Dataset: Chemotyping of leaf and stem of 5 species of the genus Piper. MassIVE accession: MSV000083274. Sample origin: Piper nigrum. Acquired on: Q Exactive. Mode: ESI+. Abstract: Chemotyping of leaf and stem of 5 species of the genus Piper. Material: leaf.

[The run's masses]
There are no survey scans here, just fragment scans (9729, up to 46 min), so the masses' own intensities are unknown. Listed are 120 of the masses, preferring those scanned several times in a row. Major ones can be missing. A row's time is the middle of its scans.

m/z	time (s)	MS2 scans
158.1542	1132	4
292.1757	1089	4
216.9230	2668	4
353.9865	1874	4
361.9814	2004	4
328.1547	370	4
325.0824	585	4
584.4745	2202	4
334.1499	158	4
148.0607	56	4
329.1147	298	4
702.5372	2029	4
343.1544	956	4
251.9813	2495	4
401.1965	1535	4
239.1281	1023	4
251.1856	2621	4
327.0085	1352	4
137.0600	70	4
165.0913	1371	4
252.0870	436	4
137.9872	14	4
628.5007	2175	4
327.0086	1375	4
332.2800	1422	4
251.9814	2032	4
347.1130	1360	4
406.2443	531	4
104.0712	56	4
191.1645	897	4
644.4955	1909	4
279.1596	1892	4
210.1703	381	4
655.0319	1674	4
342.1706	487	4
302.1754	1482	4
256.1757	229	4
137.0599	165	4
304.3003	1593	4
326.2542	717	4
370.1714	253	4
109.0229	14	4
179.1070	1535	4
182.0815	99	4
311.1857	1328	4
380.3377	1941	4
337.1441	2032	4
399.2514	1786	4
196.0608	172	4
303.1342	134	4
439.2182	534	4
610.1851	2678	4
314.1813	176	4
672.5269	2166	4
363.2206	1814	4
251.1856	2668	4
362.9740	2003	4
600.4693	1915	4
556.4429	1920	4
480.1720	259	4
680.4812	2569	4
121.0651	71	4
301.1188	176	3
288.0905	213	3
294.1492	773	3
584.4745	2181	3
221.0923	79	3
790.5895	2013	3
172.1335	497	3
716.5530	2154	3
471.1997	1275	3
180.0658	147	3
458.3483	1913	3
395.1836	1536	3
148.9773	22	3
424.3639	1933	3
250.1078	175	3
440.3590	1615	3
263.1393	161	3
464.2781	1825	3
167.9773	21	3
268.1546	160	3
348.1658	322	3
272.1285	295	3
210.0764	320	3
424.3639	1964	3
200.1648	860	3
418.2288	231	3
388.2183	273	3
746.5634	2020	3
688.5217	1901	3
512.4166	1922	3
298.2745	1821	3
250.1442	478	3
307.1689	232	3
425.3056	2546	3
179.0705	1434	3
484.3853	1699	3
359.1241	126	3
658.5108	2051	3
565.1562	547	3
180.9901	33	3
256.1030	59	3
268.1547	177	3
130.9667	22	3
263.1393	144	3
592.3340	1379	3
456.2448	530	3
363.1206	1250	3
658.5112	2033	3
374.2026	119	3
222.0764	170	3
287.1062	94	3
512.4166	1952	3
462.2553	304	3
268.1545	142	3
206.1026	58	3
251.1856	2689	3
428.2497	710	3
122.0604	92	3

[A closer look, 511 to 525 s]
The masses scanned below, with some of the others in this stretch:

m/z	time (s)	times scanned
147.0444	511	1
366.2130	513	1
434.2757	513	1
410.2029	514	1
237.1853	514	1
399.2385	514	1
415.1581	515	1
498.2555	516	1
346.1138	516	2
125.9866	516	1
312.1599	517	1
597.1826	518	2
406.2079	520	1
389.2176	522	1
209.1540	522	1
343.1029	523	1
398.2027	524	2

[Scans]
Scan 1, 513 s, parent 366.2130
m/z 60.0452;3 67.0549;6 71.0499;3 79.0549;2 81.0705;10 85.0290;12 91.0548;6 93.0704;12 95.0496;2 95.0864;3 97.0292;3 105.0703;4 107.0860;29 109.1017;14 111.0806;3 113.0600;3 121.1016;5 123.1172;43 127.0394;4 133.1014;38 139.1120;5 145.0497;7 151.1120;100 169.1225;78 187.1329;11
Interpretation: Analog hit: 2-(hydroxymethyl)-6-(6-hydroxy-6-methyl-3-propan-2-ylcyclohex-3-en-1-yl)oxyoxane-3,4,5-triol | CC(C)C1=CCC(C)(O)C(OC2OC(CO)C(O)C(O)C2O)C1 | [M+NH4]+ | delta +15.9949 | +O. That gives C16H28O8 ([M+NH4]+). Treat the relationship as a lead only.
Annotated peaks:
- 67.0549 C5H7+
- 71.0499 C4H7O+
- 79.0549 C6H7+
- 81.0705 C6H9+
- 85.0290 C4H5O2+
- 91.0548 C7H7+
- 93.0704 C7H9+
- 95.0496 C6H7O+
- 95.0864 C7H11+
- 97.0292 C5H5O2+
- 105.0703 C8H9+
- 107.0860 C8H11+
- 109.1017 C8H13+
- 111.0806 C7H11O+
- 127.0394 C6H7O3+
- 145.0497 C6H9O4+
- 151.1120 C10H15O+
- 169.1225 C10H17O2+
- 187.1329 C10H19O3+

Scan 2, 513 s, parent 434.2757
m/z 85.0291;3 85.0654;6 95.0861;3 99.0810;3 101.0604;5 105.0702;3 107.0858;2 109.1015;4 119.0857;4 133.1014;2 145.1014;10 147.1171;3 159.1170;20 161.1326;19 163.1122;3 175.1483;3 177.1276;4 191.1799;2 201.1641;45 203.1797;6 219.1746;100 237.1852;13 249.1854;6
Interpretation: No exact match. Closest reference: Atractyloside A, CC(C)(OC1OC(CO)C(O)C(O)C1O)C1CCC(O)(CO)C2CC(=O)C(C)(O)C2C1 ([M+NH4]+ 466.2647), shifted by -31.9898 (-O2). Likely C21H36O8, observed as [M+NH4]+. The link is tentative.
Annotated peaks:
- 85.0291 C4H5O2+
- 95.0861 C7H11+
- 105.0702 C8H9+
- 107.0858 C8H11+
- 109.1015 C8H13+
- 119.0857 C9H11+
- 133.1014 C10H13+
- 145.1014 C11H13+
- 147.1171 C11H15+
- 159.1170 C12H15+
- 161.1326 C12H17+
- 191.1799 C14H23+
- 201.1641 C15H21+
- 219.1746 C15H23O+
- 237.1852 C15H25O2+

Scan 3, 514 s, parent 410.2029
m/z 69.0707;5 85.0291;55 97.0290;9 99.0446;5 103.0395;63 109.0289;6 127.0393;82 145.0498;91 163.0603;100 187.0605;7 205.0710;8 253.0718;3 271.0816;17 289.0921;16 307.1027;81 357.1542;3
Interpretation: Likely formula C17H28O10 ([M+NH4]+, ion C17H32NO10+). Confidence 0.99. Class: Saccharolipids.
Annotated peaks:
- 69.0707 C5H9+
- 85.0291 C4H5O2+
- 97.0290 C5H5O2+
- 99.0446 C5H7O2+
- 103.0395 C4H7O3+
- 109.0289 C6H5O2+
- 127.0393 C6H7O3+
- 145.0498 C6H9O4+
- 163.0603 C6H11O5+
- 187.0605 C8H11O5+
- 205.0710 C8H13O6+
- 307.1027 C12H19O9+
Structure candidates for C17H28O10 [M+NH4]+, most likely first:
- C=C(C)CCOC1OC(COC(=O)CC(C)(O)CC(=O)O)C(O)C(O)C1O (in silico), p=17%
- none of these, p=83%

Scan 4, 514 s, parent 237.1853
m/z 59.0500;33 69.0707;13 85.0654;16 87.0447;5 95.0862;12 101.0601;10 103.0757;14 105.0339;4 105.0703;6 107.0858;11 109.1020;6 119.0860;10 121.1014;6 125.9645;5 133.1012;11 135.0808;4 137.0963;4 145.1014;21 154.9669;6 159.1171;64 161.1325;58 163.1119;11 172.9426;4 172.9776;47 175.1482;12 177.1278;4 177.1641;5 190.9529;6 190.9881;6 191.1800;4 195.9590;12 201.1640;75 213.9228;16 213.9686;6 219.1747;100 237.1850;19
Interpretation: Ion formula C15H25O2+; adduct and structure open. Confidence 1.00.
Annotated peaks:
- 59.0500 C3H7O+
- 69.0707 C5H9+
- 85.0654 C5H9O+
- 87.0447 C4H7O2+
- 95.0862 C7H11+
- 101.0601 C5H9O2+
- 103.0757 C5H11O2+
- 105.0703 C8H9+
- 107.0858 C8H11+
- 109.1020 C8H13+
- 119.0860 C9H11+
- 121.1014 C9H13+
- 133.1012 C10H13+
- 137.0963 C9H13O+
- 159.1171 C12H15+
- 161.1325 C12H17+ (C3H8O2 lost)
- 163.1119 C11H15O+ (C4H10O lost)
- 175.1482 C13H19+ (C2H6O2 lost)
- 177.1278 C12H17O+ (C3H8O lost)
- 177.1641 C13H21+ (C2H4O2 lost)
- 191.1800 C14H23+ (CH2O2 lost)
- 201.1640 C15H21+ (2 H2O lost)
- 219.1747 C15H23O+ (H2O lost)
- 237.1850 precursor

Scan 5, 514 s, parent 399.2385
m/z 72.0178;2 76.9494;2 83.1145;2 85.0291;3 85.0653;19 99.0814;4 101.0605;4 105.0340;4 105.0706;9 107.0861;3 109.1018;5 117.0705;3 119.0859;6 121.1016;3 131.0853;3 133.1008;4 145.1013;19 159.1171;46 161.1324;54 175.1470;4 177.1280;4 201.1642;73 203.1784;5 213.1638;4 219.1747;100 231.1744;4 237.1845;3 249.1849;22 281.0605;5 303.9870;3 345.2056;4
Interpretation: Likely formula C21H34O7 ([M+H]+, ion C21H35O7+). Confidence 0.72. Class: Prenol lipids.
Annotated peaks:
- 85.0653 C5H9O+
- 105.0340 C7H5O+
- 105.0706 C8H9+
- 109.1018 C8H13+
- 119.0859 C9H11+
- 145.1013 C11H13+
- 159.1171 C12H15+
- 161.1324 C12H17+
- 177.1280 C12H17O+
- 201.1642 C15H21+
- 213.1638 C16H21+
- 219.1747 C15H23O+
- 231.1744 C16H23O+
- 249.1849 C16H25O2+

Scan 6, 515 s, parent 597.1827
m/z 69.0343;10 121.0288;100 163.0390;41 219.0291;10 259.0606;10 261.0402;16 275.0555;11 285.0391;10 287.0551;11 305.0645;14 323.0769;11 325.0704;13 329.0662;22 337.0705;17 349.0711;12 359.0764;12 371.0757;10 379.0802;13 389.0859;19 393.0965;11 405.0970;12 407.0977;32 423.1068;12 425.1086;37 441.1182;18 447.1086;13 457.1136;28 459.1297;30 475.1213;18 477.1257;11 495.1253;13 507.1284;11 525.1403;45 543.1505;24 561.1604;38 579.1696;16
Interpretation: Likely formula C27H32O15 ([M+H]+, ion C27H33O15+). Confidence 0.99.
Annotated peaks:
- 69.0343 C4H5O+
- 121.0288 C7H5O2+
- 163.0390 C9H7O3+
- 219.0291 C11H7O5+
- 259.0606 C14H11O5+
- 261.0402 C13H9O6+
- 275.0555 C14H11O6+
- 285.0391 C15H9O6+
- 287.0551 C15H11O6+
- 323.0769 C15H15O8+
- 325.0704 C18H13O6+
- 329.0662 C17H13O7+
- 359.0764 C18H15O8+
- 407.0977 C19H19O10+
- 425.1086 C19H21O11+
- 447.1086 C25H19O8+
- 459.1297 C23H23O10+
- 477.1257 C19H25O14+
- 507.1284 C27H23O10+
- 525.1403 C27H25O11+
- 543.1505 C27H27O12+ (3 H2O lost)
- 561.1604 C27H29O13+ (2 H2O lost)

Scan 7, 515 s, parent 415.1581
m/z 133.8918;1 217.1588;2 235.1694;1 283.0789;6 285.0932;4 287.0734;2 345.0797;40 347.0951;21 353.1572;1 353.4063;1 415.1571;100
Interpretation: Elutes with scan 3, and the two masses fit one molecule, C17H28O10, as [M+NH4]+ there and [M+Na]+ here. That would make the ion C17H28NaO10+.
Annotated peaks:
- 283.0789 C11H16NaO7+
- 287.0734 C10H16NaO8+
- 345.0797 C12H18NaO10+ (C5H10 lost)
- 347.0951 C12H20NaO10+ (C5H8 lost)
- 415.1571 precursor
Structure candidates for C17H28O10 [M+Na]+, most likely first:
- C=CC(C)(C)OC1OC(COC(=O)CC(C)(O)CC(=O)O)C(O)C(O)C1O (in silico), p=14%
- CC(C)=CCOC1OC(COC(=O)CC(C)(O)CC(=O)O)C(O)C(O)C1O (in silico), p=4%
- none of these, p=82%

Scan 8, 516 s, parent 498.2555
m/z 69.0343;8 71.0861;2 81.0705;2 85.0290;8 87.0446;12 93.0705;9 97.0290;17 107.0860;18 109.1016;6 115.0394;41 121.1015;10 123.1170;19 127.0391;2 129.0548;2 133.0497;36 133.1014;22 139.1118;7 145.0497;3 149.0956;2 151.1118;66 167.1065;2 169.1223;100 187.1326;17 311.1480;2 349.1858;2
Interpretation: Likely formula C21H36O12 ([M+NH4]+, ion C21H40NO12+). Confidence 0.94.
Annotated peaks:
- 69.0343 C4H5O+
- 85.0290 C4H5O2+
- 87.0446 C4H7O2+
- 93.0705 C7H9+
- 97.0290 C5H5O2+
- 107.0860 C8H11+
- 109.1016 C8H13+
- 115.0394 C5H7O3+
- 121.1015 C9H13+
- 123.1170 C9H15+
- 133.0497 C5H9O4+
- 133.1014 C10H13+
- 139.1118 C9H15O+
- 151.1118 C10H15O+
- 169.1223 C10H17O2+
- 187.1326 C10H19O3+

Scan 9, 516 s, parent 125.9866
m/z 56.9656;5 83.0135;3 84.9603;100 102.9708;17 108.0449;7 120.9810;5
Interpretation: Likely calcium adduct ion: CaC3H4NO2+. Confidence 0.65.

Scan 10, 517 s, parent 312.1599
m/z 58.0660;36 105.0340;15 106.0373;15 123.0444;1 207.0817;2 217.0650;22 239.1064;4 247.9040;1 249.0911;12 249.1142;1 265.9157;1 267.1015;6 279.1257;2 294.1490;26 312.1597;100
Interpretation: Ion formula C19H22NO3+; adduct and structure open. Confidence 1.00.
Annotated peaks:
- 58.0660 C3H8N+
- 105.0340 C7H5O+
- 207.0817 C15H11O+
- 217.0650 C16H9O+
- 239.1064 C16H15O2+ (C3H7NO lost)
- 249.0911 C17H13O2+
- 267.1015 C17H15O3+ (C2H7N lost)
- 294.1490 C19H20NO2+ (H2O lost)
- 312.1597 precursor

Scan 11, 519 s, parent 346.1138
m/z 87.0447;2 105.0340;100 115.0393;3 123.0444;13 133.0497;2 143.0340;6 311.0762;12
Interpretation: Ion formula C14H20NO9+; adduct and structure open. Confidence 1.00.
Annotated peaks:
- 105.0340 C7H5O+
- 123.0444 C7H7O2+
- 143.0340 C6H7O4+
- 311.0762 C14H15O8+ (H2O + NH3 lost)

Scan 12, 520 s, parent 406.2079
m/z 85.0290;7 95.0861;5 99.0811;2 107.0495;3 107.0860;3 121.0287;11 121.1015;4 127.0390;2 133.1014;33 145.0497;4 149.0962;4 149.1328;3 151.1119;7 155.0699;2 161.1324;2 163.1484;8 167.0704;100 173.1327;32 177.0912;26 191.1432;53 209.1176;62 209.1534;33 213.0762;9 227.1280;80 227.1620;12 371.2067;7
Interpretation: Likely formula C18H28O9 ([M+NH4]+, ion C18H32NO9+). Confidence 0.96.
Annotated peaks:
- 85.0290 C4H5O2+
- 95.0861 C7H11+
- 121.0287 C7H5O2+
- 133.1014 C10H13+
- 149.0962 C10H13O+
- 151.1119 C10H15O+
- 163.1484 C12H19+
- 167.0704 C9H11O3+
- 173.1327 C13H17+
- 177.0912 C11H13O2+
- 191.1432 C13H19O+
- 209.1176 C12H17O3+
- 209.1534 C13H21O2+
- 213.0762 C10H13O5+
- 227.1280 C12H19O4+

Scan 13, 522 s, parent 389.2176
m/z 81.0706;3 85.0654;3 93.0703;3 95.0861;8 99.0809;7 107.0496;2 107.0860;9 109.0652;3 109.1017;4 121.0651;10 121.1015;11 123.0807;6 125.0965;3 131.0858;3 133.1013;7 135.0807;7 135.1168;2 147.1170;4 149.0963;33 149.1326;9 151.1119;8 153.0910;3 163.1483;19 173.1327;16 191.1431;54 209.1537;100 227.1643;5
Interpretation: Likely formula C19H32O8 ([M+H]+, ion C19H33O8+). Confidence 0.98. Class: Fatty Acyls.
Annotated peaks:
- 95.0861 C7H11+
- 99.0809 C6H11O+
- 107.0860 C8H11+
- 121.0651 C8H9O+
- 121.1015 C9H13+
- 123.0807 C8H11O+
- 133.1013 C10H13+
- 135.0807 C9H11O+
- 147.1170 C11H15+
- 149.0963 C10H13O+
- 149.1326 C11H17+
- 151.1119 C10H15O+
- 163.1483 C12H19+
- 173.1327 C13H17+
- 191.1431 C13H19O+
- 209.1537 C13H21O2+
- 227.1643 C13H23O3+

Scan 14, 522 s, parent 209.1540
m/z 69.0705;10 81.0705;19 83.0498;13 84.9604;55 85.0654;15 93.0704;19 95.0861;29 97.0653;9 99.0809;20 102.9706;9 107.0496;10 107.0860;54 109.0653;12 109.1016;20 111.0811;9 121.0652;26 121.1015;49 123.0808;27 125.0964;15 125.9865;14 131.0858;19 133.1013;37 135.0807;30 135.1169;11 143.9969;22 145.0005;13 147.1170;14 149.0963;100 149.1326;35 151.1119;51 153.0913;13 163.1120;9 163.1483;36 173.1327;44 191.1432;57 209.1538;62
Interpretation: Ion formula C13H21O2+; adduct and structure open. Confidence 1.00.
Annotated peaks:
- 69.0705 C5H9+
- 81.0705 C6H9+
- 83.0498 C5H7O+
- 85.0654 C5H9O+
- 93.0704 C7H9+
- 95.0861 C7H11+
- 97.0653 C6H9O+
- 99.0809 C6H11O+
- 107.0496 C7H7O+
- 107.0860 C8H11+
- 109.0653 C7H9O+
- 109.1016 C8H13+
- 111.0811 C7H11O+ (C6H10O lost)
- 121.0652 C8H9O+ (C5H12O lost)
- 121.1015 C9H13+ (C4H8O2 lost)
- 123.0808 C8H11O+ (C5H10O lost)
- 125.0964 C8H13O+ (C5H8O lost)
- 131.0858 C10H11+
- 133.1013 C10H13+ (C3H8O2 lost)
- 135.0807 C9H11O+ (C4H10O lost)
- 135.1169 C10H15+ (C3H6O2 lost)
- 147.1170 C11H15+ (C2H6O2 lost)
- 149.0963 C10H13O+ (C3H8O lost)
- 149.1326 C11H17+ (C2H4O2 lost)
- 151.1119 C10H15O+ (C3H6O lost)
- 153.0913 C9H13O2+ (C4H8 lost)
- 163.1120 C11H15O+ (C2H6O lost)
- 163.1483 C12H19+ (CH2O2 lost)
- 173.1327 C13H17+ (2 H2O lost)
- 191.1432 C13H19O+ (H2O lost)
- 209.1538 precursor

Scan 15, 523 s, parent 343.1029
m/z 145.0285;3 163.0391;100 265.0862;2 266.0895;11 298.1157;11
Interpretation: Tentatively Caffeic acid hexoside, O=C(C=Cc1ccc(O)c(O)c1)OC1OC(CO)C(O)C(O)C1O or a related isomer (C15H18O9, [M+H]+). Confidence 0.58. Class: Cinnamic acids and derivatives.
Annotated peaks:
- 163.0391 C9H7O3+

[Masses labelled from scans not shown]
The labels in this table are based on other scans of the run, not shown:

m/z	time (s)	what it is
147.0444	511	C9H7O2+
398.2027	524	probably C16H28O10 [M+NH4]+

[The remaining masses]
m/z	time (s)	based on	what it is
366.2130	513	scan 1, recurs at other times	probably C16H28O8 [M+NH4]+ (perhaps background, or a peak's tail)
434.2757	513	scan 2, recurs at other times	probably C21H36O8 [M+NH4]+ (perhaps background, or a peak's tail)
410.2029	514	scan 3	probably C17H28O10 [M+NH4]+
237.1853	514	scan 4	C15H25O2+
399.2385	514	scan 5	probably C21H34O7 [M+H]+
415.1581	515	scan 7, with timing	probably [M+Na]+ of the molecule that gives 410.2029 (C17H28O10)
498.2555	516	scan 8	probably C21H36O12 [M+NH4]+
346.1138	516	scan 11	C14H20NO9+
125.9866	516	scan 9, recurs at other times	probably a calcium adduct ion (perhaps background, or a peak's tail)
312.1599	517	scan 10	C19H22NO3+
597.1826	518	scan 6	probably C27H32O15 [M+H]+
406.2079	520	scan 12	probably C18H28O9 [M+NH4]+
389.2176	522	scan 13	probably C19H32O8 [M+H]+
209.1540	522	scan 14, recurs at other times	C13H21O2+ (perhaps background, or a peak's tail)
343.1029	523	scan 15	tentatively Caffeic acid hexoside or an isomer, C15H18O9 [M+H]+

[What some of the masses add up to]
- At 514 s, 2 masses probably come from one molecule, C17H28O10: 410.2029 [M+NH4]+ and 415.1581 [M+Na]+.